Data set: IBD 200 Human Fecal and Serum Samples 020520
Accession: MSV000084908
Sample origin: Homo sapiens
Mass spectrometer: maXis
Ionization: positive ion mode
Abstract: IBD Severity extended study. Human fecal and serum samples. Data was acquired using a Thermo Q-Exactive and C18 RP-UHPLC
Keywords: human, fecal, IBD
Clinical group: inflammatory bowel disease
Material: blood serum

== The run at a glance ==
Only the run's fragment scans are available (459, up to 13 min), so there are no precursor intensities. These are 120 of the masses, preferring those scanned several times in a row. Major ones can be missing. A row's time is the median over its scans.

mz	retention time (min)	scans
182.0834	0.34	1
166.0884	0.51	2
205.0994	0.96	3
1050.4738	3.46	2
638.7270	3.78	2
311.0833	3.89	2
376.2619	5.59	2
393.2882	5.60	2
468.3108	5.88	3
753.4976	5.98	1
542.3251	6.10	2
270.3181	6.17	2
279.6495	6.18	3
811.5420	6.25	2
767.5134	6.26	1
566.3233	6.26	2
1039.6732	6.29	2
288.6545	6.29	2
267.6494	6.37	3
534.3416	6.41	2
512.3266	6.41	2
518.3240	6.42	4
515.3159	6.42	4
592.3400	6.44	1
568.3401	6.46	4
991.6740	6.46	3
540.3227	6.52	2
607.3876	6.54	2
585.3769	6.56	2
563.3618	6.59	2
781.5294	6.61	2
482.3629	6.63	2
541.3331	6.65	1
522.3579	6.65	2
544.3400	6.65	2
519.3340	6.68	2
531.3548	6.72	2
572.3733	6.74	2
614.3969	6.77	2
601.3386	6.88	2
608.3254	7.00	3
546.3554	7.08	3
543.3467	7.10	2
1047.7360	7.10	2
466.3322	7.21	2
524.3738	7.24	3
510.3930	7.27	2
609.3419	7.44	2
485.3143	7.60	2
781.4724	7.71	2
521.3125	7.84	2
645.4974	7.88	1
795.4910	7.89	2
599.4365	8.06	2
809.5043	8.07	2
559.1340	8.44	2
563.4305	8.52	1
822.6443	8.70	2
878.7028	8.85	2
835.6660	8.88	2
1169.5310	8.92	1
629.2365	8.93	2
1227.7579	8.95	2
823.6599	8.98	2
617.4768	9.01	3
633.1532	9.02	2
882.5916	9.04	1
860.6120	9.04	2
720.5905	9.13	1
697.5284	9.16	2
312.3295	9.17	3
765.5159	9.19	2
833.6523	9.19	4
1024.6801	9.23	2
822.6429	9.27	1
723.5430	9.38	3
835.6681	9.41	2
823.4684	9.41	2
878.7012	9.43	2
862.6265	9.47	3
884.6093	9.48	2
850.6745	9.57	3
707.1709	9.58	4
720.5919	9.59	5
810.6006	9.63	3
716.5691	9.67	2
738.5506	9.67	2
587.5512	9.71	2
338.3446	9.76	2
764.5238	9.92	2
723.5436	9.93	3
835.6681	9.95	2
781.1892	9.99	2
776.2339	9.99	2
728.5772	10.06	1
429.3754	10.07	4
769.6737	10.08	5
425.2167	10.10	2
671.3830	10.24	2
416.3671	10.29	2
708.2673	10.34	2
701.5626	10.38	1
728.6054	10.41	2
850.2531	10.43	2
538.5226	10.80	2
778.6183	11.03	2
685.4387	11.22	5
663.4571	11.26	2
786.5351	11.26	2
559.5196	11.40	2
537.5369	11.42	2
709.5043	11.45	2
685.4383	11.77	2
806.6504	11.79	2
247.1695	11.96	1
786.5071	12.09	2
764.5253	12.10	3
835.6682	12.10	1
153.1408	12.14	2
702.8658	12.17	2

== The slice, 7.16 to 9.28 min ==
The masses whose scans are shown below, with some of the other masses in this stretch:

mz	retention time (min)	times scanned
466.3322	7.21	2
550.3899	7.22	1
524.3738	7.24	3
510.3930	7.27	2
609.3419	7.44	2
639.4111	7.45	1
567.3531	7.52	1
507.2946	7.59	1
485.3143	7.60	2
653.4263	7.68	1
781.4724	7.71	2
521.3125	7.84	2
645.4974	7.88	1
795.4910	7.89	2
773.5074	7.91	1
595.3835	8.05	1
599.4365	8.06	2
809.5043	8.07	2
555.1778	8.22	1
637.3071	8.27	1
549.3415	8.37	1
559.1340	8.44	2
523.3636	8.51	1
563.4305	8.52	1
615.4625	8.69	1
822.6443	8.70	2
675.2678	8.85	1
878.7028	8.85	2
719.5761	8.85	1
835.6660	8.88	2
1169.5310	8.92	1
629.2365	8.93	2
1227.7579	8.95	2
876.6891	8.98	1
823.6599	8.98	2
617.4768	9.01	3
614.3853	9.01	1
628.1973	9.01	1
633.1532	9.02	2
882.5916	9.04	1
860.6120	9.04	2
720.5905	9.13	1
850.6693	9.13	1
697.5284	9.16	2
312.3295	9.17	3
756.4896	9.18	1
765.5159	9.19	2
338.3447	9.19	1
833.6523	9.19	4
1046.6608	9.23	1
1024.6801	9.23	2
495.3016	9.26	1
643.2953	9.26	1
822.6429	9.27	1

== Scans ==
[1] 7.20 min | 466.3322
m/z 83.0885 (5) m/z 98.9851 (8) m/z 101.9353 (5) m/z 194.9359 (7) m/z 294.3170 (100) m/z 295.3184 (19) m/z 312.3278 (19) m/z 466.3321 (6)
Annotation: Likely formula C23H48NO6P ([M+H]+, ion C23H49NO6P+). Confidence 0.96. Likely class: Glycerophospholipids.
Ranked candidates for C23H48NO6P [M+H]+:
- CCCCCCCCC=CCCCCCCCCNCCOP(=O)(O)OCC(O)CO (in silico) (9%)
- none of these (91%)

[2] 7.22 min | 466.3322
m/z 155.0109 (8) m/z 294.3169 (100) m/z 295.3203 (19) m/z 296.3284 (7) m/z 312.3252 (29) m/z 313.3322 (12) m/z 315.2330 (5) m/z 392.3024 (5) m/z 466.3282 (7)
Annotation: Likely formula C23H48NO6P ([M+H]+, ion C23H49NO6P+). Confidence 0.98. Likely class: Glycerophospholipids.
Ranked candidates for C23H48NO6P [M+H]+:
- CCCCCCCCC=CCCCCCCCCNCCOP(=O)(O)OCC(O)CO (in silico) (9%)
- none of these (91%)

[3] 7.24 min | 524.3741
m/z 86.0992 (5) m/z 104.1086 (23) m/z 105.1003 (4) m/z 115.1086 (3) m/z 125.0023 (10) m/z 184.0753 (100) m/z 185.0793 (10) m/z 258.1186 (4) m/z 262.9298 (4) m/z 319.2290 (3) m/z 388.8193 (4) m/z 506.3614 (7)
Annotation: LPC 18:0, C26H54NO7P, [M+H]+; lysophosphatidylcholine by its class-specific fragments.

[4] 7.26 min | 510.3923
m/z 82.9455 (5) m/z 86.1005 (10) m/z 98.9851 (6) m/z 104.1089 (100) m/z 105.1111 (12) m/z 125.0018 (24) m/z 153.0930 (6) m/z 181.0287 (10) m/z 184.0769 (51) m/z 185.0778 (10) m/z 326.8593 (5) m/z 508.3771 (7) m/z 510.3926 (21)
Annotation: LPC O-18:0, C26H56NO6P, [M+H]+ (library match). Compound class: ether lysophosphatidylcholine.

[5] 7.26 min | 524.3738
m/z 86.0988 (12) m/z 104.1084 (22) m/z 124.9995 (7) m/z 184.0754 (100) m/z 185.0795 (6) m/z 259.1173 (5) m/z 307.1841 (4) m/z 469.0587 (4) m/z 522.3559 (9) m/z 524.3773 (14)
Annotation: lysophosphatidylcholine; LPC 18:0; C26H54NO7P; [M+H]+. Branching and the place of the chain on the backbone are not determined.

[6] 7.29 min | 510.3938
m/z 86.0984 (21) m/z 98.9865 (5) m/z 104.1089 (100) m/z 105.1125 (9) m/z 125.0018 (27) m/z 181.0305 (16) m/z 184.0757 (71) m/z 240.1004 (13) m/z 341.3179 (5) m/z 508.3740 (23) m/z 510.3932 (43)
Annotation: Lipid LPC O-18:0 (C26H56NO6P, [M+H]+), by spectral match. Class: ether lysophosphatidylcholine.

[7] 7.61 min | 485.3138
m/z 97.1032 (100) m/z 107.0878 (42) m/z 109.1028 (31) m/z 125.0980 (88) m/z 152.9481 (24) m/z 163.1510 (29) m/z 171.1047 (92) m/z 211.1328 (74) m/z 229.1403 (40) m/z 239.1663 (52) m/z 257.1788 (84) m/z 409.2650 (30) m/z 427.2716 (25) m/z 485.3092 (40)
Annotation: Small ions: 125.0980 C8H13O+, 109.1028 C8H13+. No formula scored well. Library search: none.

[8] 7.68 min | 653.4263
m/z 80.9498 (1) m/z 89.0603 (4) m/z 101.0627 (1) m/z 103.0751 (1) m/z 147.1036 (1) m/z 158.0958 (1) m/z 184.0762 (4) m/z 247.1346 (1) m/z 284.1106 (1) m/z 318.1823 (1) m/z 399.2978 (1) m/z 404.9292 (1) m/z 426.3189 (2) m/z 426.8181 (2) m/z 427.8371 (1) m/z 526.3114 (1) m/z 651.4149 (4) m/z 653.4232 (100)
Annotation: Small ions: 147.1036 C7H15O3+, 89.0603 C4H9O2+. Possible markers: 89.0603 (polyethylene glycol unit). No formula scored well. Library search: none.

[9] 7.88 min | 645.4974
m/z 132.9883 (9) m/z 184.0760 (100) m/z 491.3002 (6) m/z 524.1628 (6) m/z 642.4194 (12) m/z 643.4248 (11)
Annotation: sphingomyelin; SM 30:2;O2; C35H69N2O6P; [M+H]+.

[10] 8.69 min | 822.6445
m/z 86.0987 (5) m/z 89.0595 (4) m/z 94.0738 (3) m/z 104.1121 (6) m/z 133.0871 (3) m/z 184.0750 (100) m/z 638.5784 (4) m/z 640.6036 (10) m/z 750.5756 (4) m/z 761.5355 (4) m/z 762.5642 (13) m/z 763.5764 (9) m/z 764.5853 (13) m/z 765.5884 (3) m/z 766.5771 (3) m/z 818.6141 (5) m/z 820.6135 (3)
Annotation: [M+H]+ of PC O-40:5, C48H88NO7P (rule-based lipid annotation).

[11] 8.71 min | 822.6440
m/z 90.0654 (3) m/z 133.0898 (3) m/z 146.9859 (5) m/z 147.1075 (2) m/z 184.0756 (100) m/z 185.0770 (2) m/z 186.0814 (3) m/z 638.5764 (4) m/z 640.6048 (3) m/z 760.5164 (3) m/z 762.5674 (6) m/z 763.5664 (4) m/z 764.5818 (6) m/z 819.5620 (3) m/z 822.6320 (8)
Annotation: Likely formula C48H88NO7P ([M+H]+, ion C48H89NO7P+). Confidence 0.95. Likely class: Glycerophospholipids.

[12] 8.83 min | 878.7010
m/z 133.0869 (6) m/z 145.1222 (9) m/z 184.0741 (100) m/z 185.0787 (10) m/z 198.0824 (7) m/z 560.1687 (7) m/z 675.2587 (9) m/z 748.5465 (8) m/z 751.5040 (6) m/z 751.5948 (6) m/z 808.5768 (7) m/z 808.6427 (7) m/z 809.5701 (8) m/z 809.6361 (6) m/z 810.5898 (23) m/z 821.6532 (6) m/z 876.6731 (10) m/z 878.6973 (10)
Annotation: Level 3: PC O-44:5 | C52H96NO7P | [M+H]+.

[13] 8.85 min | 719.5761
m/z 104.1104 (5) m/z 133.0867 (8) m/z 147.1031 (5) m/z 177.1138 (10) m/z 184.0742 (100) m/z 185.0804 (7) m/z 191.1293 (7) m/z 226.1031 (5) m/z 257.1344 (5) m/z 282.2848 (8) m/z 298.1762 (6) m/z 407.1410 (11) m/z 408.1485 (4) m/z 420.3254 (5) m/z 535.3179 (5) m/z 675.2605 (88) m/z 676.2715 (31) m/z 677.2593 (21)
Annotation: Best ion formula, uncertain: C39H80N2O7P+. A better scan would help confirm this. Some main peaks are unassigned, so the spectrum may be mixed.

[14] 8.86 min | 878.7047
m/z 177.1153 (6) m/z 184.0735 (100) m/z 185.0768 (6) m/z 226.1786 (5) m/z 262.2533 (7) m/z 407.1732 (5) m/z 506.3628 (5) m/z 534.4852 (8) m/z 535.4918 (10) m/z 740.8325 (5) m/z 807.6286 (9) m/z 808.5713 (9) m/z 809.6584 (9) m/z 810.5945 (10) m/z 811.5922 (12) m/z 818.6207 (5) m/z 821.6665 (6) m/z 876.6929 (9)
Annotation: Lipid: PC O-44:5 (C52H96NO7P, [M+H]+). Sum composition; the individual chains are not resolved.

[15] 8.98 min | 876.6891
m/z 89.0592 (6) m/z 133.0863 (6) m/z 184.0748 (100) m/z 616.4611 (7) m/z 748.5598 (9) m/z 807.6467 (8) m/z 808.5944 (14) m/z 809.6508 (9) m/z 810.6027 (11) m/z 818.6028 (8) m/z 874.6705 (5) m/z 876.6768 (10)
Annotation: Level 3: PC O-44:6 | C52H94NO7P | [M+H]+.

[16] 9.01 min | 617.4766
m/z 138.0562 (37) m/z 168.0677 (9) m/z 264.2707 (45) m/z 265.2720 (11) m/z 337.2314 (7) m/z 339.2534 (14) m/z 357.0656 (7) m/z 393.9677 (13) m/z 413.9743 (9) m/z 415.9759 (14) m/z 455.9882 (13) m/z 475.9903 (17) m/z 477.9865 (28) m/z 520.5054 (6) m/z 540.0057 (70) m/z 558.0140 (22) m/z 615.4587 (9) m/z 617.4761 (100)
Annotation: Small ions: 168.0677 C8H10NO3+, 138.0562 C7H8NO2+. No formula scored well. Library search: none.

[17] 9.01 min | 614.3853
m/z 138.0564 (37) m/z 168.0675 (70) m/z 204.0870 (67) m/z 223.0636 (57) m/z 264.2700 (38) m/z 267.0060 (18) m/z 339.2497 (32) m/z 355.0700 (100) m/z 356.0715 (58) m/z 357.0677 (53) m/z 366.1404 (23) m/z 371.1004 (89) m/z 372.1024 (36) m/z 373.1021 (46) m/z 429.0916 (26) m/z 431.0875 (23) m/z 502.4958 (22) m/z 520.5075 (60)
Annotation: Small ions: 168.0675 C8H10NO3+, 138.0564 C7H8NO2+. No formula scored well. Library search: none.

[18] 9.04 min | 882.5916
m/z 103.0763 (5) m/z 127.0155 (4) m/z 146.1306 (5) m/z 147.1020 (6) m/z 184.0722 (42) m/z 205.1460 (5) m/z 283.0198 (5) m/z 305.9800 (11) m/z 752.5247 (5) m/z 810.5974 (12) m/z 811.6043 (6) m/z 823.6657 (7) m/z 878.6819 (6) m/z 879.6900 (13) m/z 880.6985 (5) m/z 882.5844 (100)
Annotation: Small ions: 146.1306 C6H16N3O+, 103.0763 C5H11O2+. No formula scored well. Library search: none.

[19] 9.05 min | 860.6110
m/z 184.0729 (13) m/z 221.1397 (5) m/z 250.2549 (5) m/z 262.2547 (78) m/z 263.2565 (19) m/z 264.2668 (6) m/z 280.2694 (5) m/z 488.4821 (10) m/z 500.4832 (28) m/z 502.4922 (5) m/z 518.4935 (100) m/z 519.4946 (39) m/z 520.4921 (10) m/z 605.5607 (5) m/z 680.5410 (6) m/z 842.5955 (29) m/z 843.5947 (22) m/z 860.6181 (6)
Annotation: A weak lead: Hex2Cer 34:2;O2, C46H85NO13, [M+H]+. A better scan would help confirm this. Confidence 0.74.

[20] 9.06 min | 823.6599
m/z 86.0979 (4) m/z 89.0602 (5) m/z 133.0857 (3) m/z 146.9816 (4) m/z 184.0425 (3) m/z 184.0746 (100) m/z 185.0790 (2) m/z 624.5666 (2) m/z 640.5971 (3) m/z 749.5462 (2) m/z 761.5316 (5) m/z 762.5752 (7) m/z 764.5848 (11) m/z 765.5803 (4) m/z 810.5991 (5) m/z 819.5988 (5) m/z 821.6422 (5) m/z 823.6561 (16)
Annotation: Mass differences fit C3H9N to 764.5848. Small ions: 89.0602 C4H9O2+. No formula scored well. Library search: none.

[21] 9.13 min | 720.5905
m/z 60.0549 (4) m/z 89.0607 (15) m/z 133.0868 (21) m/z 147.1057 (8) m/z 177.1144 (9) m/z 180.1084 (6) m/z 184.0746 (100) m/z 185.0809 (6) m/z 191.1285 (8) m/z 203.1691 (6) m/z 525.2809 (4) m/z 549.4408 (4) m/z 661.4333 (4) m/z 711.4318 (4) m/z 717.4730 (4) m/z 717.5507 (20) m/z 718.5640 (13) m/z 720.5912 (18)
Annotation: [M+H]+ of PC O-32:0, C40H82NO7P (rule-based lipid annotation). Sum composition; the individual chains are not resolved.

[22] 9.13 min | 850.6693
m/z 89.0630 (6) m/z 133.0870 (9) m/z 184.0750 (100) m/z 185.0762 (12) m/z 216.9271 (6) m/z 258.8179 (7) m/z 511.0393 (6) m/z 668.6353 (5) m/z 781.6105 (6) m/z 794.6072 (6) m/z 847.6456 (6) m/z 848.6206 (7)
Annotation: Level 3: PC O-42:5 | C50H92NO7P | [M+H]+.

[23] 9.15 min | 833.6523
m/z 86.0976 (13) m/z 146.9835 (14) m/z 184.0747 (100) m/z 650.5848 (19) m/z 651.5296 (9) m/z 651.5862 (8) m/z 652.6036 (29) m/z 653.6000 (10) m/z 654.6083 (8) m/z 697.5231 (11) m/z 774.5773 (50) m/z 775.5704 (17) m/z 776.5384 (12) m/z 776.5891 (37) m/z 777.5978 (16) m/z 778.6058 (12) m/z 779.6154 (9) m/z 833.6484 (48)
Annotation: Composition C47H91N2NaO6P+; not identified further. Confidence 0.97.

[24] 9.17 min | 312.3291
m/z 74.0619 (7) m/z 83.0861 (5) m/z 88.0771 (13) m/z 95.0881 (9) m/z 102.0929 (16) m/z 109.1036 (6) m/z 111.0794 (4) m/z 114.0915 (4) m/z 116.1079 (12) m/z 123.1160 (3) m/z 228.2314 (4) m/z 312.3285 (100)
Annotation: Likely formula C20H41NO ([M+H]+, ion C20H42NO+). Confidence 0.94.
Ranked candidates for C20H41NO [M+H]+:
- Icosanamide, CCCCCCCCCCCCCCCCCCCC(N)=O (50%)
- 3,7,11,15-tetramethylhexadecanamide, CC(C)CCCC(C)CCCC(C)CCCC(C)CC(N)=O (4%)
- none of these (46%)

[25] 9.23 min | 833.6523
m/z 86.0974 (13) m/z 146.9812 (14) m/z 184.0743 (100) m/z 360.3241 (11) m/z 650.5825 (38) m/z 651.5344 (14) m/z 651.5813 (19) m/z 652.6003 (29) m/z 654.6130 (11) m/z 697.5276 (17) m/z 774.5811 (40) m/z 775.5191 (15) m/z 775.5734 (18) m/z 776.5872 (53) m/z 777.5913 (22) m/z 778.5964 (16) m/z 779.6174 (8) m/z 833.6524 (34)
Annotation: Composition C47H91N2NaO6P+; not identified further. Confidence 0.97. Likely class: Sphingolipids.

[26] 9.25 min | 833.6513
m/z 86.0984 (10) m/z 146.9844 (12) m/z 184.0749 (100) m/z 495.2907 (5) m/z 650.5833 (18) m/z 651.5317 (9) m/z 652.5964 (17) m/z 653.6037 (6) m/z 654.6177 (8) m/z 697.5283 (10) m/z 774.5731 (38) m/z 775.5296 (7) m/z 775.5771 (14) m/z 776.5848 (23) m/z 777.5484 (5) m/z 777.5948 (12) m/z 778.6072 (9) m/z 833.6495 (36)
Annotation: Composition C47H91N2NaO6P+; not identified further. Confidence 0.97. Likely class: Sphingolipids.

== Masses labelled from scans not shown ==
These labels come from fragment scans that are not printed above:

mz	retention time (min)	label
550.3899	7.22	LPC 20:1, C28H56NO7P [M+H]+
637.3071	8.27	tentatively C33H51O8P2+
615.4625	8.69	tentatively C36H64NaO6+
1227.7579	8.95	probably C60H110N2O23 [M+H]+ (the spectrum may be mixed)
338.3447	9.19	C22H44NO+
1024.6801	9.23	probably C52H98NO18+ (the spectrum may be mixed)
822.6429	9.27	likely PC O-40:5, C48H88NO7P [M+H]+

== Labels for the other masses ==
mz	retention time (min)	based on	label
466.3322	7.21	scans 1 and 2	probably C23H48NO6P [M+H]+
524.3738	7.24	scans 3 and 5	LPC 18:0, C26H54NO7P [M+H]+
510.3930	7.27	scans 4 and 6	putatively LPC O-18:0, C26H56NO6P [M+H]+
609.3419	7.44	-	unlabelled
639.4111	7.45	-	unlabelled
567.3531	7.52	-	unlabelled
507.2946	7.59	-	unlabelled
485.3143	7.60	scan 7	unlabelled
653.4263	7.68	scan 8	unlabelled
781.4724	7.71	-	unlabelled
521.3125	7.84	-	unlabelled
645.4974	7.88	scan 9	SM 30:2;O2, C35H69N2O6P [M+H]+
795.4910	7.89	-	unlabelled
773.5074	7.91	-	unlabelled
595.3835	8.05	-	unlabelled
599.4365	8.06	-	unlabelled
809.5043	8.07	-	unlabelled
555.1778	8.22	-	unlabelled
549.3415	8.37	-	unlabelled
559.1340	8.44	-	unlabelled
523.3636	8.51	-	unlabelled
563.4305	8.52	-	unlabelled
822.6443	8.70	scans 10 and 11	PC O-40:5, C48H88NO7P [M+H]+
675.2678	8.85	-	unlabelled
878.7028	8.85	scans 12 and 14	PC O-44:5, C52H96NO7P [M+H]+
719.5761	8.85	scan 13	tentatively C39H80N2O7P+ (the spectrum may be mixed)
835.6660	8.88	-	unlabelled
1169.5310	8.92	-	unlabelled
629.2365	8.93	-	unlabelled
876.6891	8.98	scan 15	PC O-44:6, C52H94NO7P [M+H]+
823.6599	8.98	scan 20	unlabelled
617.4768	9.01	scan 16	unlabelled
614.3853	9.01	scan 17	unlabelled
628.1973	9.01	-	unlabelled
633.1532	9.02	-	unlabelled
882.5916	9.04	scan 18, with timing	probably [M+Na]+ of the molecule that gives 860.6120 (tentatively Hex2Cer 34:2;O2)
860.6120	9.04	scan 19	tentatively Hex2Cer 34:2;O2, C46H85NO13 [M+H]+
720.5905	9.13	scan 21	PC O-32:0, C40H82NO7P [M+H]+
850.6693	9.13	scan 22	PC O-42:5, C50H92NO7P [M+H]+
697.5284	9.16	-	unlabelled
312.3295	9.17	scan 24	probably C20H41NO [M+H]+
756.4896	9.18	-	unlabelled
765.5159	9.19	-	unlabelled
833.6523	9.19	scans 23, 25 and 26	C47H91N2NaO6P+
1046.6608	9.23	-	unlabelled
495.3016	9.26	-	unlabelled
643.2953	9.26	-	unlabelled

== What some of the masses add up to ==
- At 9.04 min, 2 masses probably come from one molecule, tentatively Hex2Cer 34:2;O2 (C46H85NO13): 860.6120 [M+H]+ and 882.5916 [M+Na]+.